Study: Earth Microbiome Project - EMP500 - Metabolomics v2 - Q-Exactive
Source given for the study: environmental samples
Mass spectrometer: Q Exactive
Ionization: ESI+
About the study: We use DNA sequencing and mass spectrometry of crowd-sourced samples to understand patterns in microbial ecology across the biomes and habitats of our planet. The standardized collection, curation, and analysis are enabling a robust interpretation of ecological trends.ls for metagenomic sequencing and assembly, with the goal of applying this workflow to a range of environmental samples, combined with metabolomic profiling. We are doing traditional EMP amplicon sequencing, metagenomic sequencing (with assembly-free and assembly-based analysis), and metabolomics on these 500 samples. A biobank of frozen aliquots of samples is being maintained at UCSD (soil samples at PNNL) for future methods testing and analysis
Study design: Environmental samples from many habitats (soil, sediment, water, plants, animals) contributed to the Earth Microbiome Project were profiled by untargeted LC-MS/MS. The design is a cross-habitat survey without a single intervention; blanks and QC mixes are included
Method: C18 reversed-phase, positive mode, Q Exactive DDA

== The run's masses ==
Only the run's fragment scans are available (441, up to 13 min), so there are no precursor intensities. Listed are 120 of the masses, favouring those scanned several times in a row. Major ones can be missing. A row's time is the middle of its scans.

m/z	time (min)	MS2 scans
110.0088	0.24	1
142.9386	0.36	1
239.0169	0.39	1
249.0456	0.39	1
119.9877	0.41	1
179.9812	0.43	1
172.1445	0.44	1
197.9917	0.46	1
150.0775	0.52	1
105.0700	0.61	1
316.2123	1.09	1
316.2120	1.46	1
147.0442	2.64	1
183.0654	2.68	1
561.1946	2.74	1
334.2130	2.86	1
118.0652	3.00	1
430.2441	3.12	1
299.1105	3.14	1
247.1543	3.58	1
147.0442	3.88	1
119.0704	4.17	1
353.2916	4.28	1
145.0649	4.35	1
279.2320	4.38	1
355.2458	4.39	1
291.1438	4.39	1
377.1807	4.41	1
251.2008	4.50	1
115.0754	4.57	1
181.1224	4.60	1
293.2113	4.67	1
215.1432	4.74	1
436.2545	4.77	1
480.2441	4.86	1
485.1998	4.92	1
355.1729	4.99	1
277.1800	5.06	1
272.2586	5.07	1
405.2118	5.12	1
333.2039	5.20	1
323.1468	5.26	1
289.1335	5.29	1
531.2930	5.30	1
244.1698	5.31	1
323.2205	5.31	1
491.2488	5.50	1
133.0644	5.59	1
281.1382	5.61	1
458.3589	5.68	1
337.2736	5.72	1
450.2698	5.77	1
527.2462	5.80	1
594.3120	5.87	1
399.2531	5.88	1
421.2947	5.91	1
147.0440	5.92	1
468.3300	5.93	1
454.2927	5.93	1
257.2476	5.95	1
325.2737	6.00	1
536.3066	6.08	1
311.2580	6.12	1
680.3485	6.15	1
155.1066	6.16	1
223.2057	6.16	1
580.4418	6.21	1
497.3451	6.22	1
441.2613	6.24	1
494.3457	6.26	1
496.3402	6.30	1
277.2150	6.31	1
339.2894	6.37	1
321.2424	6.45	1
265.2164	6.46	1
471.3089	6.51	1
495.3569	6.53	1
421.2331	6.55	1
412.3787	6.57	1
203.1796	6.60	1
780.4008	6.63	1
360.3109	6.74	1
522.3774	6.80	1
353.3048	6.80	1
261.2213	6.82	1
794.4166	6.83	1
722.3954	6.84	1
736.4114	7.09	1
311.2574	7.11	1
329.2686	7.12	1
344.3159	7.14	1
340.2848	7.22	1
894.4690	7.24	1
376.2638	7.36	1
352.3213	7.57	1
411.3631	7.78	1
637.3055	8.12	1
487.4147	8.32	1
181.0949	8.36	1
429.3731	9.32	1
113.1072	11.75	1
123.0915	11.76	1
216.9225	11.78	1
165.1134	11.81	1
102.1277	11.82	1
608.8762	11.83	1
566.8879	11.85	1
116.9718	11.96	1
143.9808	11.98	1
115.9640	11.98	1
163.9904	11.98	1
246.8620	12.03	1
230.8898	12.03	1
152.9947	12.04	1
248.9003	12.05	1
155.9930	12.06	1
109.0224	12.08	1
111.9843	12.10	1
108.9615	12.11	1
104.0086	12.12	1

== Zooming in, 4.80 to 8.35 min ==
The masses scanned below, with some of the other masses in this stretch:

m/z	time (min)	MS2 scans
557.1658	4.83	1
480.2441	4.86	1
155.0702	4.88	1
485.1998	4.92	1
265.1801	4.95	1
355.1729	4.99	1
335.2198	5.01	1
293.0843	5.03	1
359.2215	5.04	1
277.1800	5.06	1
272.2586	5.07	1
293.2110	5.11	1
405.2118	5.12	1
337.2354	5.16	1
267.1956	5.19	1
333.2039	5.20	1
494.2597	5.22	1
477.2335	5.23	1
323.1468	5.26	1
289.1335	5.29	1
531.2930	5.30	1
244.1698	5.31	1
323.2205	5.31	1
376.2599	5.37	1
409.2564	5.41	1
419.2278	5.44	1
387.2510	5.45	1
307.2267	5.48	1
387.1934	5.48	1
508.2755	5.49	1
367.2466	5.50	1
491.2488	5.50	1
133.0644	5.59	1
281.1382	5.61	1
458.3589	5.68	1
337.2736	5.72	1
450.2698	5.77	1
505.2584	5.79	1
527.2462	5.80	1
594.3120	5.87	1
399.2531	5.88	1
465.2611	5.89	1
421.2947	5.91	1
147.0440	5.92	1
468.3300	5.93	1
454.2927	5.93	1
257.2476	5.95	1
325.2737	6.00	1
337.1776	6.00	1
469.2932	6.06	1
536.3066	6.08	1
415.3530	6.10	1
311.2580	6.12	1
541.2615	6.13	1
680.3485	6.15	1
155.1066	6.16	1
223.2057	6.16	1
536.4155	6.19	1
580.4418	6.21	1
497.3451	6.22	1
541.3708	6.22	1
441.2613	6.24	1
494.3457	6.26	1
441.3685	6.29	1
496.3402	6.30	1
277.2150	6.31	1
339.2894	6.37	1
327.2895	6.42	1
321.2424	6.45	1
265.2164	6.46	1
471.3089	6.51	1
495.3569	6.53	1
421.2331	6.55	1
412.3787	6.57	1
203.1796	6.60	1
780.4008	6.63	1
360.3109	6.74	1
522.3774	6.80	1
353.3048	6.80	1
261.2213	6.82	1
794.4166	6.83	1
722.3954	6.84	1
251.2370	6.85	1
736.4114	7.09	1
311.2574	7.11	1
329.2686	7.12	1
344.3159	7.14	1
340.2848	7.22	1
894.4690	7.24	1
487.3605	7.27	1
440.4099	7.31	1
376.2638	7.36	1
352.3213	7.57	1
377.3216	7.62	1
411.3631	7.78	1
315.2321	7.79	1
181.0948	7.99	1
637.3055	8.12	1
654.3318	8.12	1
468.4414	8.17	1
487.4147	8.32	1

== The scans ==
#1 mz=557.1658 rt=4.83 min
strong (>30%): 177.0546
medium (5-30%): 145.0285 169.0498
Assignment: The ion is C28H29O12+. (p = 0.91). Likely class: Cinnamic acids and derivatives.
Fragment ions:
- 177.0546 C10H9O3+
- 169.0498 C8H9O4+
- 145.0285 C9H5O2+

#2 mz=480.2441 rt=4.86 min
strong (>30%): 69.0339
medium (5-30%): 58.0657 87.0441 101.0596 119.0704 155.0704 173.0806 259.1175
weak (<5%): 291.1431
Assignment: The ion is C21H38NO11+. (p = 0.99). Likely class: Carboxylic acids and derivatives.
Fragment ions:
- 291.1431 C13H23O7+
- 259.1175 C12H19O6+
- 173.0806 C8H13O4+
- 155.0704 C8H11O3+
- 119.0704 C5H11O3+
- 101.0596 C5H9O2+
- 87.0441 C4H7O2+
- 69.0339 C4H5O+

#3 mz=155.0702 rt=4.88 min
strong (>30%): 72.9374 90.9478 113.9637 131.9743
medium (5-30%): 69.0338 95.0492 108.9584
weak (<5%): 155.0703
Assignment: The ion is C8H11O3+. This scan alone may not settle the call. Much of the strong signal is not assigned to this ion.

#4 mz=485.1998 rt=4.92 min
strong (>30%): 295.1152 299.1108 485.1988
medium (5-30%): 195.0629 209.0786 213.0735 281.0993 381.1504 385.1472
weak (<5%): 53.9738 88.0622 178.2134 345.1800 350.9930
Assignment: Likely formula C21H34O11 ([M+Na]+, ion C21H34NaO11+). (p = 1.00). Likely class: Carboxylic acids and derivatives.
Fragment ions:
- 485.1988 C21H34NaO11+ (precursor)
- 385.1472 C16H26NaO9+
- 299.1108 C12H20NaO7+
- 295.1152 C13H20NaO6+
- 281.0993 C12H18NaO6+
- 213.0735 C8H14NaO5+
- 209.0786 C9H14NaO4+
- 195.0629 C8H12NaO4+
Chance of each structure for C21H34O11 [M+Na]+:
- COC(=O)CC(C)OC(=O)CC(C)OC(=O)CC(C)OC(=O)CC(C)OC(=O)CC(C)O (in silico), p=0.23
- other, p=0.77

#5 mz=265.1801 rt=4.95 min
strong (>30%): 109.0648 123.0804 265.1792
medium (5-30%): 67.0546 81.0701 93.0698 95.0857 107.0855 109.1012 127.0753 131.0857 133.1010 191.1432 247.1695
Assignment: The ion is C16H25O3+. (p = 1.00).
Fragment ions:
- 265.1792 C16H25O3+ (precursor)
- 247.1695 C16H23O2+ loss of H2O
- 191.1432 C13H19O+ loss of C3H6O2
- 133.1010 C10H13+
- 131.0857 C10H11+
- 127.0753 C7H11O2+
- 123.0804 C8H11O+
- 109.1012 C8H13+
- 109.0648 C7H9O+
- 107.0855 C8H11+
- 95.0857 C7H11+
- 93.0698 C7H9+
- 81.0701 C6H9+
- 67.0546 C5H7+

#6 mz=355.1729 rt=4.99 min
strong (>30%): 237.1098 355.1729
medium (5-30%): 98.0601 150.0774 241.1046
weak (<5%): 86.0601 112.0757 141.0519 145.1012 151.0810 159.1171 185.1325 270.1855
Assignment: Likely formula C16H28O7 ([M+Na]+, ion C16H28NaO7+). (p = 0.76).
Fragment ions:
- 355.1729 C16H28NaO7+ (precursor)
- 241.1046 C10H18NaO5+
- 237.1098 C11H18NaO4+
- 185.1325 C14H17+
- 159.1171 C12H15+
- 145.1012 C11H13+
- 141.0519 C5H10NaO3+
Chance of each structure for C16H28O7 [M+Na]+:
- COC(=O)C(OC(=O)C(OC(=O)C(O)C(C)C)C(C)C)C(C)C, p=0.17
- other, p=0.83

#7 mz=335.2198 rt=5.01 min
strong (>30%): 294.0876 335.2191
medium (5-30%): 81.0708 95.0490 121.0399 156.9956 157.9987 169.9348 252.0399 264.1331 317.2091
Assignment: Ion formula probably C18H32NaO4+. This scan alone may not settle the call.

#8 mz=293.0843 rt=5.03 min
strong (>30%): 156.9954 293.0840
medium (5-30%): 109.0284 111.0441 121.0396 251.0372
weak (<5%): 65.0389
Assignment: [M+H]+ of C15H16O4S: 4-((4-Isopropoxyphenyl)sulfonyl)phenol, CC(C)Oc1ccc(S(=O)(=O)c2ccc(O)cc2)cc1. (p = 0.91). Likely class: Benzene and substituted derivatives.
Fragment ions:
- 293.0840 C15H17O4S+ (precursor)
- 251.0372 C12H11O4S+ loss of C3H6
- 156.9954 C6H5O3S+ (*S(=O)(=O)c1ccc(O)cc1)
- 111.0441 C6H7O2+
- 109.0284 C6H5O2+
- 65.0389 C5H5+
Chance of each structure for C15H16O4S [M+H]+:
- 4-((4-Isopropoxyphenyl)sulfonyl)phenol, CC(C)Oc1ccc(S(=O)(=O)c2ccc(O)cc2)cc1, p=0.91
- other, p=0.09

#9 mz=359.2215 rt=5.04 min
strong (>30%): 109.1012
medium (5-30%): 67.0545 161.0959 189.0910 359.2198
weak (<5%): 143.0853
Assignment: The ion is C22H31O4+. (p = 1.00).
Fragment ions:
- 359.2198 C22H31O4+ (precursor)
- 189.0910 C12H13O2+
- 161.0959 C11H13O+
- 143.0853 C11H11+
- 109.1012 C8H13+
- 67.0545 C5H7+

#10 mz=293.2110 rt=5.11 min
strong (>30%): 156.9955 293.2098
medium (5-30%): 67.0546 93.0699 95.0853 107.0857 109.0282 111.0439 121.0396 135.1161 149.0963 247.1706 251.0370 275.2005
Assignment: The ion is C18H29O3+.

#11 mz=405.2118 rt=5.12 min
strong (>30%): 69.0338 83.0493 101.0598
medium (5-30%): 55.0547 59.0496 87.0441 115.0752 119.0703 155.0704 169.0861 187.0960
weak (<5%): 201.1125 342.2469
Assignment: Ion formula probably C19H33O9+. (p = 0.51).
Fragment ions:
- 201.1125 C10H17O4+
- 187.0960 C9H15O4+
- 169.0861 C9H13O3+
- 155.0704 C8H11O3+
- 119.0703 C5H11O3+
- 115.0752 C6H11O2+
- 101.0598 C5H9O2+
- 87.0441 C4H7O2+
- 83.0493 C5H7O+
- 69.0338 C4H5O+
- 59.0496 C3H7O+
- 55.0547 C4H7+

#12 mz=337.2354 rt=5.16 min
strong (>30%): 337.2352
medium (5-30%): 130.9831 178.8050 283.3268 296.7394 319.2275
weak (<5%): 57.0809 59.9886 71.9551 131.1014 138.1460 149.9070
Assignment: Ion formula probably C18H34NaO4+. This scan alone may not settle the call.

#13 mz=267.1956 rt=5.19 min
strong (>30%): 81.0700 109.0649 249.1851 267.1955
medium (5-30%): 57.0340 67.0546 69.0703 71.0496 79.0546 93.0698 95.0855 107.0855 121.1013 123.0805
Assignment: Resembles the [M+H-2H2O]+ spectrum of FA 18:2;O3 (m/z 293.2111); the precursor differs by -C2H2. 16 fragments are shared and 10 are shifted. That gives C16H27O3+. Treat the relationship as a lead only.
Fragment ions:
- 267.1955 C16H27O3+ (precursor)
- 249.1851 C16H25O2+ loss of H2O
- 123.0805 C8H11O+
- 121.1013 C9H13+
- 109.0649 C7H9O+
- 107.0855 C8H11+
- 95.0855 C7H11+
- 93.0698 C7H9+
- 81.0700 C6H9+
- 79.0546 C6H7+
- 71.0496 C4H7O+
- 69.0703 C5H9+
- 67.0546 C5H7+

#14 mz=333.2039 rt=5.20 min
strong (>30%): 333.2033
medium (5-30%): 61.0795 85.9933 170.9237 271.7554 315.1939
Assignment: Ion formula probably C18H30NaO4+.

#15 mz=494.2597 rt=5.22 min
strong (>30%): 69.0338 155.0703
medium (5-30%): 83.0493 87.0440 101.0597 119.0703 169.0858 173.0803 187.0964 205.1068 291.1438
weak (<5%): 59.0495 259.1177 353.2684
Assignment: Likely formula C22H36O11 ([M+NH4]+, ion C22H40NO11+). (p = 0.99). Likely class: Carboxylic acids and derivatives.
Fragment ions:
- 353.2684 C21H37O4+
- 291.1438 C13H23O7+
- 259.1177 C12H19O6+
- 205.1068 C9H17O5+
- 187.0964 C9H15O4+
- 173.0803 C8H13O4+
- 169.0858 C9H13O3+
- 155.0703 C8H11O3+
- 119.0703 C5H11O3+
- 101.0597 C5H9O2+
- 87.0440 C4H7O2+
- 83.0493 C5H7O+
- 69.0338 C4H5O+
- 59.0495 C3H7O+

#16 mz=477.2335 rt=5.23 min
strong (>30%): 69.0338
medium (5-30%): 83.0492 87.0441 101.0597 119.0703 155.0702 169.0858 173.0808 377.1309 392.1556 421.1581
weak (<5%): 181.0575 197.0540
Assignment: Comes out with scan 15, and the two masses fit one molecule, C22H36O11, as [M+NH4]+ there and [M+H]+ here. So this ion is probably C22H37O11+.
Fragment ions:
- 173.0808 C8H13O4+
- 169.0858 C9H13O3+
- 155.0702 C8H11O3+
- 119.0703 C5H11O3+
- 101.0597 C5H9O2+
- 87.0441 C4H7O2+
- 83.0492 C5H7O+
- 69.0338 C4H5O+

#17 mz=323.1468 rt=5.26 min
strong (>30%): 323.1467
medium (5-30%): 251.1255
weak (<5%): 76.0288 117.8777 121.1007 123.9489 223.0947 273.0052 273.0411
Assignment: Ion formula probably C15H24NaO6+. (p = 0.72).
Fragment ions:
- 323.1467 C15H24NaO6+ (precursor)
- 251.1255 C12H20NaO4+ loss of C3H4O2
- 223.0947 C10H16NaO4+
- 121.1007 C9H13+

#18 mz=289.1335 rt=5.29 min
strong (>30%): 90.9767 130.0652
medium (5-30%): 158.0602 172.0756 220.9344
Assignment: Likely formula C19H16N2O ([M+H]+, ion C19H17N2O+). (p = 0.72).
Fragment ions:
- 172.0756 C11H10NO+
- 158.0602 C10H8NO+
- 130.0652 C9H8N+
Chance of each structure for C19H16N2O [M+H]+:
- Malassezione, O=C(Cc1c[nH]c2ccccc12)Cc1c[nH]c2ccccc12, p=0.30
- CC(=O)N1C=Cc2ccccc2C1c1c[nH]c2ccccc12, p=0.03
- other, p=0.67

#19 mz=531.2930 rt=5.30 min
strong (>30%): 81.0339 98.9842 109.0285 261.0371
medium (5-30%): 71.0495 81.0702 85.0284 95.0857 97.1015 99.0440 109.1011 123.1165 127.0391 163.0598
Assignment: Low-mass fragments fit 127.0391 C6H7O3+, 123.1165 C9H15+, 109.1011 C8H13+, 109.0285 C6H5O2+, 99.0440 C5H7O2+, 97.1015 C7H13+, 95.0857 C7H11+, 85.0284 C4H5O2+, 81.0702 C6H9+, 81.0339 C5H5O+, 71.0495 C4H7O+. Candidate ion formulas, none certain: C23H48O11P+, score 0.39; C28H44NaO8+, score 0.30. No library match.

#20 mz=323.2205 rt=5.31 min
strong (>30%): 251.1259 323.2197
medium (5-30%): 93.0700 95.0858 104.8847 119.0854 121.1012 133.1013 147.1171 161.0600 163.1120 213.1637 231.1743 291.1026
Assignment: Low-mass fragments fit 163.1120 C11H15O+, 147.1171 C11H15+, 133.1013 C10H13+, 121.1012 C9H13+, 119.0854 C9H11+, 95.0858 C7H11+, 93.0700 C7H9+. No confident formula. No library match.

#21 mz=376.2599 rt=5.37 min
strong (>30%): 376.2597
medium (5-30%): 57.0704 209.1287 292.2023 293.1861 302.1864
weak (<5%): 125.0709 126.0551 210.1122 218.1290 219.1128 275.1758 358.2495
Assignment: [M+H]+ of C21H33N3O3, probably CC(C)(C)C(=O)Nc1cc(NC(=O)C(C)(C)C)cc(NC(=O)C(C)(C)C)c1. (p = 0.75). Likely class: Benzene and substituted derivatives.
Fragment ions:
- 376.2597 C21H34N3O3+ (precursor)
- 358.2495 C21H32N3O2+ loss of H2O
- 302.1864 C17H24N3O2+ loss of C4H10O
- 293.1861 C16H25N2O3+ loss of C5H9N
- 292.2023 C16H26N3O2+ (*Nc1cc(NC(=O)C(C)(C)C)cc(NC(=O)C(C)(C)C)c1)
- 275.1758 C16H23N2O2+ (*c1cc(NC(=O)C(C)(C)C)cc(NC(=O)C(C)(C)C)c1)
- 219.1128 C12H15N2O2+
- 218.1290 C12H16N3O+
- 210.1122 C11H16NO3+
- 209.1287 C11H17N2O2+
- 126.0551 C6H8NO2+
- 125.0709 C6H9N2O+
- 57.0704 C4H9+ (*C(C)(C)C)
Chance of each structure for C21H33N3O3 [M+H]+:
- CC(C)(C)C(=O)Nc1cc(NC(=O)C(C)(C)C)cc(NC(=O)C(C)(C)C)c1, p=0.75
- other, p=0.25

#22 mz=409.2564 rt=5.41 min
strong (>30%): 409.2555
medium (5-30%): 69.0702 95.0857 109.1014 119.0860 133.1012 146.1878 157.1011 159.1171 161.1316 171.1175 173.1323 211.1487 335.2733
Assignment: Ion formula probably C21H38NaO6+. This ion alone may not settle the call. (p = 0.62).
Fragment ions:
- 409.2555 C21H38NaO6+ (precursor)
- 211.1487 C16H19+
- 173.1323 C13H17+
- 171.1175 C13H15+
- 161.1316 C12H17+
- 159.1171 C12H15+
- 157.1011 C12H13+
- 133.1012 C10H13+
- 119.0860 C9H11+
- 109.1014 C8H13+
- 95.0857 C7H11+
- 69.0702 C5H9+

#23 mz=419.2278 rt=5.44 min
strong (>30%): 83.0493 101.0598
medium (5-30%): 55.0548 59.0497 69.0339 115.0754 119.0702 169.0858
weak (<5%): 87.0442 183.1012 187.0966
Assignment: Likely formula C20H34O9 ([M+H]+, ion C20H35O9+). (p = 0.82).
Fragment ions:
- 187.0966 C9H15O4+
- 183.1012 C10H15O3+
- 169.0858 C9H13O3+
- 119.0702 C5H11O3+
- 115.0754 C6H11O2+
- 101.0598 C5H9O2+
- 87.0442 C4H7O2+
- 83.0493 C5H7O+
- 69.0339 C4H5O+
- 59.0497 C3H7O+
- 55.0548 C4H7+

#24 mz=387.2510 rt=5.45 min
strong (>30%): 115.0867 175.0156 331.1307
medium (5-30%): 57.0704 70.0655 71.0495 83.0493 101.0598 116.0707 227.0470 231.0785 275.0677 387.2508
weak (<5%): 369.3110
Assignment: Low-mass fragments fit 116.0707 C5H10NO2+, 115.0867 C5H11N2O+, 101.0598 C5H9O2+, 83.0493 C5H7O+, 71.0495 C4H7O+, 70.0655 C4H8N+, 57.0704 C4H9+. No confident formula. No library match.

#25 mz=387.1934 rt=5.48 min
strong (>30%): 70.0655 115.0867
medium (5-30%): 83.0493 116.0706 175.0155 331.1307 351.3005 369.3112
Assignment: Ion formula probably C21H27N2O5+. This scan alone may not settle the call. (p = 0.65).
Fragment ions:
- 116.0706 C5H10NO2+
- 115.0867 C5H11N2O+
- 83.0493 C5H7O+
- 70.0655 C4H8N+

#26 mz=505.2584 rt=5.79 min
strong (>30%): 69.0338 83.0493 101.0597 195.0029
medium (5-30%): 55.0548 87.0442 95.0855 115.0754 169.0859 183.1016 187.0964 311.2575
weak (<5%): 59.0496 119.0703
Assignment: Low-mass fragments fit 115.0754 C6H11O2+, 101.0597 C5H9O2+, 95.0855 C7H11+, 87.0442 C4H7O2+, 83.0493 C5H7O+, 69.0338 C4H5O+, 55.0548 C4H7+. No confident formula. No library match.

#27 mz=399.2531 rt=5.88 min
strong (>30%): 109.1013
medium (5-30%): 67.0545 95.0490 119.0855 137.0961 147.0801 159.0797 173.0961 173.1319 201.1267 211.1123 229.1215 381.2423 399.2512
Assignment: Likely formula C25H34O4 ([M+H]+, ion C25H35O4+). (p = 0.85). Likely class: Prenol lipids.
Fragment ions:
- 399.2512 C25H35O4+ (precursor)
- 381.2423 C25H33O3+ loss of H2O
- 229.1215 C15H17O2+
- 211.1123 C15H15O+
- 201.1267 C14H17O+
- 173.1319 C13H17+
- 173.0961 C12H13O+
- 159.0797 C11H11O+
- 147.0801 C10H11O+
- 137.0961 C9H13O+
- 119.0855 C9H11+
- 109.1013 C8H13+
- 95.0490 C6H7O+
- 67.0545 C5H7+
Chance of each structure for C25H34O4 [M+H]+:
- Apo-12a(2)-fucoxanthinal, CC(C=O)=CC=CC=C(C)C=CC=C(C)C(=O)CC12OC1(C)CC(O)CC2(C)C, p=0.35
- CC(C=O)=CC=CC=C(C)C=CC=C(C)C(O)=CC(=O)C1(C)CC(O)CC1(C)C, p=0.22
- other, p=0.43

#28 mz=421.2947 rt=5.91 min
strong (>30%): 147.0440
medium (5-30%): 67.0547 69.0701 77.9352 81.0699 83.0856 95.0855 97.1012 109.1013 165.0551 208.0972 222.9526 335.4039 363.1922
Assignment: Tentatively O=C(C=Cc1ccc(O)cc1)OC(CCCCCCO)CCCCCCCCCO or a related isomer (C25H40O5, [M+H]+). (p = 0.51).
Fragment ions:
- 165.0551 C9H9O3+
- 147.0440 C9H7O2+
- 109.1013 C8H13+
- 97.1012 C7H13+
- 95.0855 C7H11+
- 83.0856 C6H11+
- 81.0699 C6H9+
- 69.0701 C5H9+
- 67.0547 C5H7+
Chance of each structure for C25H40O5 [M+H]+:
- O=C(C=Cc1ccc(O)cc1)OC(CCCCCCO)CCCCCCCCCO, p=0.32
- other, p=0.68

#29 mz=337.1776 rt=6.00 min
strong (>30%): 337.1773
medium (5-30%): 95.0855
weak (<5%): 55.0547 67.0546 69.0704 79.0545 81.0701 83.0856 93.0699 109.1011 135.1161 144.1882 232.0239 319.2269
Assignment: Ion formula probably C20H26NaO3+. This ion alone may not settle the call. (p = 0.84).
Fragment ions:
- 337.1773 C20H26NaO3+ (precursor)
- 135.1161 C10H15+
- 109.1011 C8H13+
- 95.0855 C7H11+
- 93.0699 C7H9+
- 83.0856 C6H11+
- 81.0701 C6H9+
- 79.0545 C6H7+
- 69.0704 C5H9+
- 67.0546 C5H7+
- 55.0547 C4H7+

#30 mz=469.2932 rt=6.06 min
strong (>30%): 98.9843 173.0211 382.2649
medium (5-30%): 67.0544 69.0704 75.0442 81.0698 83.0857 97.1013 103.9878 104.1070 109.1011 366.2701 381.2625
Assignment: The ion is C22H46O8P+. (p = 0.97). Likely class: Glycerophospholipids.
Fragment ions:
- 381.2625 C22H37O5+
- 173.0211 C3H10O6P+
- 109.1011 C8H13+
- 98.9843 H4O4P+
- 97.1013 C7H13+
- 83.0857 C6H11+
- 81.0698 C6H9+
- 75.0442 C3H7O2+
- 69.0704 C5H9+
- 67.0544 C5H7+

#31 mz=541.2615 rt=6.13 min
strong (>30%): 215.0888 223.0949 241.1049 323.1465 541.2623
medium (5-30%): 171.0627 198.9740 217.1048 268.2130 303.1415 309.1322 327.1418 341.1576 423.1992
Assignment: Likely formula C25H42O11 ([M+Na]+, ion C25H42NaO11+). This scan alone may not settle the call. (p = 0.77).
Fragment ions:
- 541.2623 C25H42NaO11+ (precursor)
- 423.1992 C20H32NaO8+
- 341.1576 C15H26NaO7+
- 327.1418 C14H24NaO7+
- 323.1465 C15H24NaO6+
- 303.1415 C12H24NaO7+
- 241.1049 C10H18NaO5+
- 223.0949 C10H16NaO4+
- 217.1048 C8H18NaO5+
- 215.0888 C8H16NaO5+
- 171.0627 C6H12NaO4+

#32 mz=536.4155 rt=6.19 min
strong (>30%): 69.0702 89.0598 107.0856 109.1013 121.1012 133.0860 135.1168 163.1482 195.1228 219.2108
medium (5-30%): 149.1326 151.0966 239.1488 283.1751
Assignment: Likely formula C28H54O8 ([M+NH4]+, ion C28H58NO8+). (p = 0.76).
Fragment ions:
- 283.1751 C12H27O7+
- 239.1488 C10H23O6+
- 219.2108 C16H27+
- 195.1228 C8H19O5+
- 163.1482 C12H19+
- 151.0966 C6H15O4+
- 149.1326 C11H17+
- 135.1168 C10H15+
- 121.1012 C9H13+
- 109.1013 C8H13+
- 107.0856 C8H11+
- 69.0702 C5H9+

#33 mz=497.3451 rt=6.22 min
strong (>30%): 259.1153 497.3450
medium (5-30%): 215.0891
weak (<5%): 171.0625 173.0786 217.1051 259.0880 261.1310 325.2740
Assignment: Ion formula probably C26H50NaO7+. (p = 0.64).
Fragment ions:
- 497.3450 C26H50NaO7+ (precursor)
- 325.2740 C20H37O3+
- 261.1310 C10H22NaO6+
- 259.1153 C10H20NaO6+
- 217.1051 C8H18NaO5+
- 215.0891 C8H16NaO5+
- 173.0786 C6H14NaO4+
- 171.0625 C6H12NaO4+

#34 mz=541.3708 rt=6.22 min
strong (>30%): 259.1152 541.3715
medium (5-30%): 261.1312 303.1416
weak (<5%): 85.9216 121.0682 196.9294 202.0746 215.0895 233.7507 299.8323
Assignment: Elutes with scan 32, and the two masses fit one molecule, C28H54O8, as [M+NH4]+ there and [M+Na]+ here. So this ion is probably C28H54NaO8+.
Fragment ions:
- 541.3715 C28H54NaO8+ (precursor)
- 303.1416 C12H24NaO7+
- 261.1312 C10H22NaO6+
- 259.1152 C10H20NaO6+
- 215.0895 C8H16NaO5+

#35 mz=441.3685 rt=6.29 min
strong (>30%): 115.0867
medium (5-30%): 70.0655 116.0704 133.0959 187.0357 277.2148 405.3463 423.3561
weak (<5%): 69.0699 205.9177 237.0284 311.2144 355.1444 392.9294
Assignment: Likely formula C25H48N2O4 ([M+H]+, ion C25H49N2O4+). (p = 0.90). Likely class: Carboxylic acids and derivatives. This scan alone may not settle the call.
Fragment ions:
- 116.0704 C5H10NO2+
- 115.0867 C5H11N2O+
- 70.0655 C4H8N+
- 69.0699 C5H9+

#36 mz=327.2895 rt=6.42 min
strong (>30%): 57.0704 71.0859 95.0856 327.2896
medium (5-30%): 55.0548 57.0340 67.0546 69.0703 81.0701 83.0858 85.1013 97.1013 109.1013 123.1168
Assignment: Tentatively the lipid MG 17:0 (C20H40O4, [M+H-H2O]+). (p = 0.51).
Fragment ions:
- 327.2896 C20H39O3+ (precursor)
- 123.1168 C9H15+
- 109.1013 C8H13+
- 97.1013 C7H13+
- 95.0856 C7H11+
- 85.1013 C6H13+
- 83.0858 C6H11+
- 81.0701 C6H9+
- 71.0859 C5H11+
- 69.0703 C5H9+
- 67.0546 C5H7+
- 57.0704 C4H9+
- 57.0340 C3H5O+
- 55.0548 C4H7+

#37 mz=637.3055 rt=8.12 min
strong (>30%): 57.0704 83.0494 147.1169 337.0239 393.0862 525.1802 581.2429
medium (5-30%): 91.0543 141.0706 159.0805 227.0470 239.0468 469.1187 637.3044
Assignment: Ion formula probably C33H51O8P2+. (p = 0.66).
Fragment ions:
- 637.3044 C33H51O8P2+ (precursor)
- 581.2429 C29H43O8P2+ loss of C4H8
- 525.1802 C25H35O8P2+
- 469.1187 C21H27O8P2+
- 393.0862 C15H23O8P2+
- 337.0239 C11H15O8P2+
- 239.0468 C11H12O4P+
- 227.0470 C10H12O4P+
- 159.0805 C11H11O+
- 147.1169 C11H15+
- 141.0706 C11H9+
- 91.0543 C7H7+
- 83.0494 C5H7O+
- 57.0704 C4H9+
Chance of each structure for C33H50O8P2 [M+H]+:
- CC(C)(C)c1ccc(OP2(=O)OCC3(CO2)COP(=O)(Oc2ccc(C(C)(C)C)cc2C(C)(C)C)OC3)c(C(C)(C)C)c1, p=0.49
- other, p=0.51

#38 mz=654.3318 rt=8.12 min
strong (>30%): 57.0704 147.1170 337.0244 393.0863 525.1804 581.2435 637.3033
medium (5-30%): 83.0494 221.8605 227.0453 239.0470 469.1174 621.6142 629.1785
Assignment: [M+NH4]+ of C33H50O8P2; best candidate, uncertain: CC(C)(C)c1ccc(OP2(=O)OCC3(CO2)COP(=O)(Oc2ccc(C(C)(C)C)cc2C(C)(C)C)OC3)c(C(C)(C)C)c1. (p = 0.64). Likely class: Organic phosphoric acids and derivatives.
Fragment ions:
- 581.2435 C29H43O8P2+ loss of C4H11N
- 525.1804 C25H35O8P2+
- 469.1174 C21H27O8P2+
- 393.0863 C15H23O8P2+
- 337.0244 C11H15O8P2+
- 239.0470 C11H12O4P+
- 147.1170 C11H15+
- 83.0494 C5H7O+
- 57.0704 C4H9+
Chance of each structure for C33H50O8P2 [M+NH4]+:
- CC(C)(C)c1ccc(OP2(=O)OCC3(CO2)COP(=O)(Oc2ccc(C(C)(C)C)cc2C(C)(C)C)OC3)c(C(C)(C)C)c1, p=0.64
- other, p=0.36

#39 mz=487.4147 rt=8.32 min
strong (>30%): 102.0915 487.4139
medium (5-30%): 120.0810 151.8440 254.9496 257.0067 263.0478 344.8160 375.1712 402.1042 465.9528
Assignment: Low-mass fragments fit 120.0810 C8H10N+, 102.0915 C5H12NO+. No confident formula. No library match.

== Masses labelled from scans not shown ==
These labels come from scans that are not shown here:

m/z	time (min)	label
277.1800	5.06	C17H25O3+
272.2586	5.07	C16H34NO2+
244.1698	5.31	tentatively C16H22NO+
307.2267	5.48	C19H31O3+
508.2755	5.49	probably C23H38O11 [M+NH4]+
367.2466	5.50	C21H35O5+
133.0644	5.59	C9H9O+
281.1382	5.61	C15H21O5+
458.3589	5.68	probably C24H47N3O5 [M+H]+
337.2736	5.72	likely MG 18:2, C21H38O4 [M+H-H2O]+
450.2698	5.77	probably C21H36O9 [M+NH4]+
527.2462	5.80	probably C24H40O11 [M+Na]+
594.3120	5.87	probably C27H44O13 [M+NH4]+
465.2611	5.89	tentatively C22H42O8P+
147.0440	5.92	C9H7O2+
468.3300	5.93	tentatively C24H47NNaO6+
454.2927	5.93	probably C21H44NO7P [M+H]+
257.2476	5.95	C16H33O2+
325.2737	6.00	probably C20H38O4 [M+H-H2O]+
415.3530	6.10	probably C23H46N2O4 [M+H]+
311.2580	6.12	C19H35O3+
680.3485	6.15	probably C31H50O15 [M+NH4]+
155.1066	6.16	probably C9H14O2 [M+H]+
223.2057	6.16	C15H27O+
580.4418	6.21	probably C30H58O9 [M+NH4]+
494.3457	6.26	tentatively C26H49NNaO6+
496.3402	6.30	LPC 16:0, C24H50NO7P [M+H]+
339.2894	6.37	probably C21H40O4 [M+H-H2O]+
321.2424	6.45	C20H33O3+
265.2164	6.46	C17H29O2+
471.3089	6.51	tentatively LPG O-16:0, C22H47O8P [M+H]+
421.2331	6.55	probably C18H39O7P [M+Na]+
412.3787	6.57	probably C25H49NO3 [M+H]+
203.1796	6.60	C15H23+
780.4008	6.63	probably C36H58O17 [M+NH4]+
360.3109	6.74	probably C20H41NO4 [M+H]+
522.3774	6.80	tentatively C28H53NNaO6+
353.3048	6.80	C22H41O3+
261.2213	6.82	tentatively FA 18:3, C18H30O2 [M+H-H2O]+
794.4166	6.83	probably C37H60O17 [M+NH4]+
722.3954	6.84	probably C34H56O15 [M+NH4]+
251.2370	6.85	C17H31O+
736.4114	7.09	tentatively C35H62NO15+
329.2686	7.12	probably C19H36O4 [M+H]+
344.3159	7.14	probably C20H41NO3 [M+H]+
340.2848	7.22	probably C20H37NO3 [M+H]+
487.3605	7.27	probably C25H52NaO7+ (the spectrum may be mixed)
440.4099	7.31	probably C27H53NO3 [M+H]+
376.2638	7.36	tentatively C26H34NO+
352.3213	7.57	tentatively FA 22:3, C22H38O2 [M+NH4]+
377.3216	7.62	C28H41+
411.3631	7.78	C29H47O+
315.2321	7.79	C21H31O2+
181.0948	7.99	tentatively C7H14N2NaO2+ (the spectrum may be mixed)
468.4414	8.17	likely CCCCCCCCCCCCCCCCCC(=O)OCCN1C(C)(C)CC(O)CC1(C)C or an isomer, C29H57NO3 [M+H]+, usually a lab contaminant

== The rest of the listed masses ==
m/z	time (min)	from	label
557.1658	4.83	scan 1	C28H29O12+
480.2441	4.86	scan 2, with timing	probably [M+NH4]+ of the molecule that gives 485.1998 (C21H34O11)
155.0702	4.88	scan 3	probably C8H11O3+ (the spectrum may be mixed)
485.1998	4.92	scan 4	probably C21H34O11 [M+Na]+
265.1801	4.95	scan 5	C16H25O3+
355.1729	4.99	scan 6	probably C16H28O7 [M+Na]+
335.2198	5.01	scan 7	tentatively C18H32NaO4+
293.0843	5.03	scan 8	4-((4-Isopropoxyphenyl)sulfonyl)phenol, C15H16O4S [M+H]+, usually a lab contaminant
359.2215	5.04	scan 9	C22H31O4+
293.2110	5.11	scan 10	probably C18H29O3+
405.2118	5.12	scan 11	tentatively C19H33O9+
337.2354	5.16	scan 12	tentatively C18H34NaO4+
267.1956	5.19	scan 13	C16H27O3+
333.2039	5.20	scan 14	tentatively C18H30NaO4+
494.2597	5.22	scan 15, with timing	probably [M+NH4]+ of the molecule that gives 477.2335 (C22H36O11)
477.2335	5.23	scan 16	probably C22H36O11 [M+H]+
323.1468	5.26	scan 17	tentatively C15H24NaO6+
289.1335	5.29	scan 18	probably C19H16N2O [M+H]+
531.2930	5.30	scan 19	unassigned
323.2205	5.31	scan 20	unassigned
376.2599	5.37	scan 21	likely CC(C)(C)C(=O)Nc1cc(NC(=O)C(C)(C)C)cc(NC(=O)C(C)(C)C)c1, C21H33N3O3 [M+H]+, usually a lab contaminant
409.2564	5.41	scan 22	tentatively C21H38NaO6+
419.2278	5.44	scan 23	probably C20H34O9 [M+H]+
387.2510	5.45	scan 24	unassigned
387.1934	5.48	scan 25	tentatively C21H27N2O5+
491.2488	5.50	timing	probably [M+H]+ of the molecule that gives 508.2755 (C23H38O11)
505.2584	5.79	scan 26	unassigned
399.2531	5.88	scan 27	probably C25H34O4 [M+H]+
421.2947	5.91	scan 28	tentatively O=C(C=Cc1ccc(O)cc1)OC(CCCCCCO)CCCCCCCCCO or an isomer, C25H40O5 [M+H]+
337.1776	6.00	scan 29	tentatively C20H26NaO3+
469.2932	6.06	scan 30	C22H46O8P+
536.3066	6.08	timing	probably [M+NH4]+ of the molecule that gives 541.2615 (C25H42O11)
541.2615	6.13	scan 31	probably C25H42O11 [M+Na]+
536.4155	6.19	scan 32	probably C28H54O8 [M+NH4]+
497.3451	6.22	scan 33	tentatively C26H50NaO7+
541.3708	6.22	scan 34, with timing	probably [M+Na]+ of the molecule that gives 536.4155 (C28H54O8)
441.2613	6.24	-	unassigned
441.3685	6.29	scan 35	probably C25H48N2O4 [M+H]+
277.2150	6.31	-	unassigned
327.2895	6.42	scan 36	tentatively MG 17:0, C20H40O4 [M+H-H2O]+
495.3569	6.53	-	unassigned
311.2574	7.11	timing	probably [M+H-H2O]+ of the molecule that gives 329.2686 (C19H36O4)
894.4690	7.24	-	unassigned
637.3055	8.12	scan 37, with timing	probably [M+H]+ of the molecule that gives 654.3318 (C33H50O8P2), usually a lab contaminant
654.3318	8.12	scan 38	tentatively CC(C)(C)c1ccc(OP2(=O)OCC3(CO2)COP(=O)(Oc2ccc(C(C)(C)C)cc2C(C)(C)C)OC3)c(C(C)(C)C)c1, C33H50O8P2 [M+NH4]+, usually a lab contaminant
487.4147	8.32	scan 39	unassigned

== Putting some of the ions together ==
- At 4.92 min, 2 masses probably come from one molecule, C21H34O11: 485.1998 [M+Na]+ and 480.2441 [M+NH4]+.
- At 5.23 min, 2 masses probably come from one molecule, C22H36O11: 477.2335 [M+H]+ and 494.2597 [M+NH4]+.
- At 5.49 min, 2 masses probably come from one molecule, C23H38O11: 508.2755 [M+NH4]+ and 491.2488 [M+H]+.
- At 6.13 min, 2 masses probably come from one molecule, C25H42O11: 541.2615 [M+Na]+ and 536.3066 [M+NH4]+.
- At 6.19 min, 2 masses probably come from one molecule, C28H54O8: 536.4155 [M+NH4]+ and 541.3708 [M+Na]+.
- At 7.12 min, 2 masses probably come from one molecule, C19H36O4: 329.2686 [M+H]+ and 311.2574 [M+H-H2O]+.
- At 8.12 min, 2 masses probably come from one molecule, tentatively CC(C)(C)c1ccc(OP2(=O)OCC3(CO2)COP(=O)(Oc2ccc(C(C)(C)C)cc2C(C)(C)C)OC3)c(C(C)(C)C)c1 (C33H50O8P2), usually a lab contaminant: 654.3318 [M+NH4]+ and 637.3055 [M+H]+.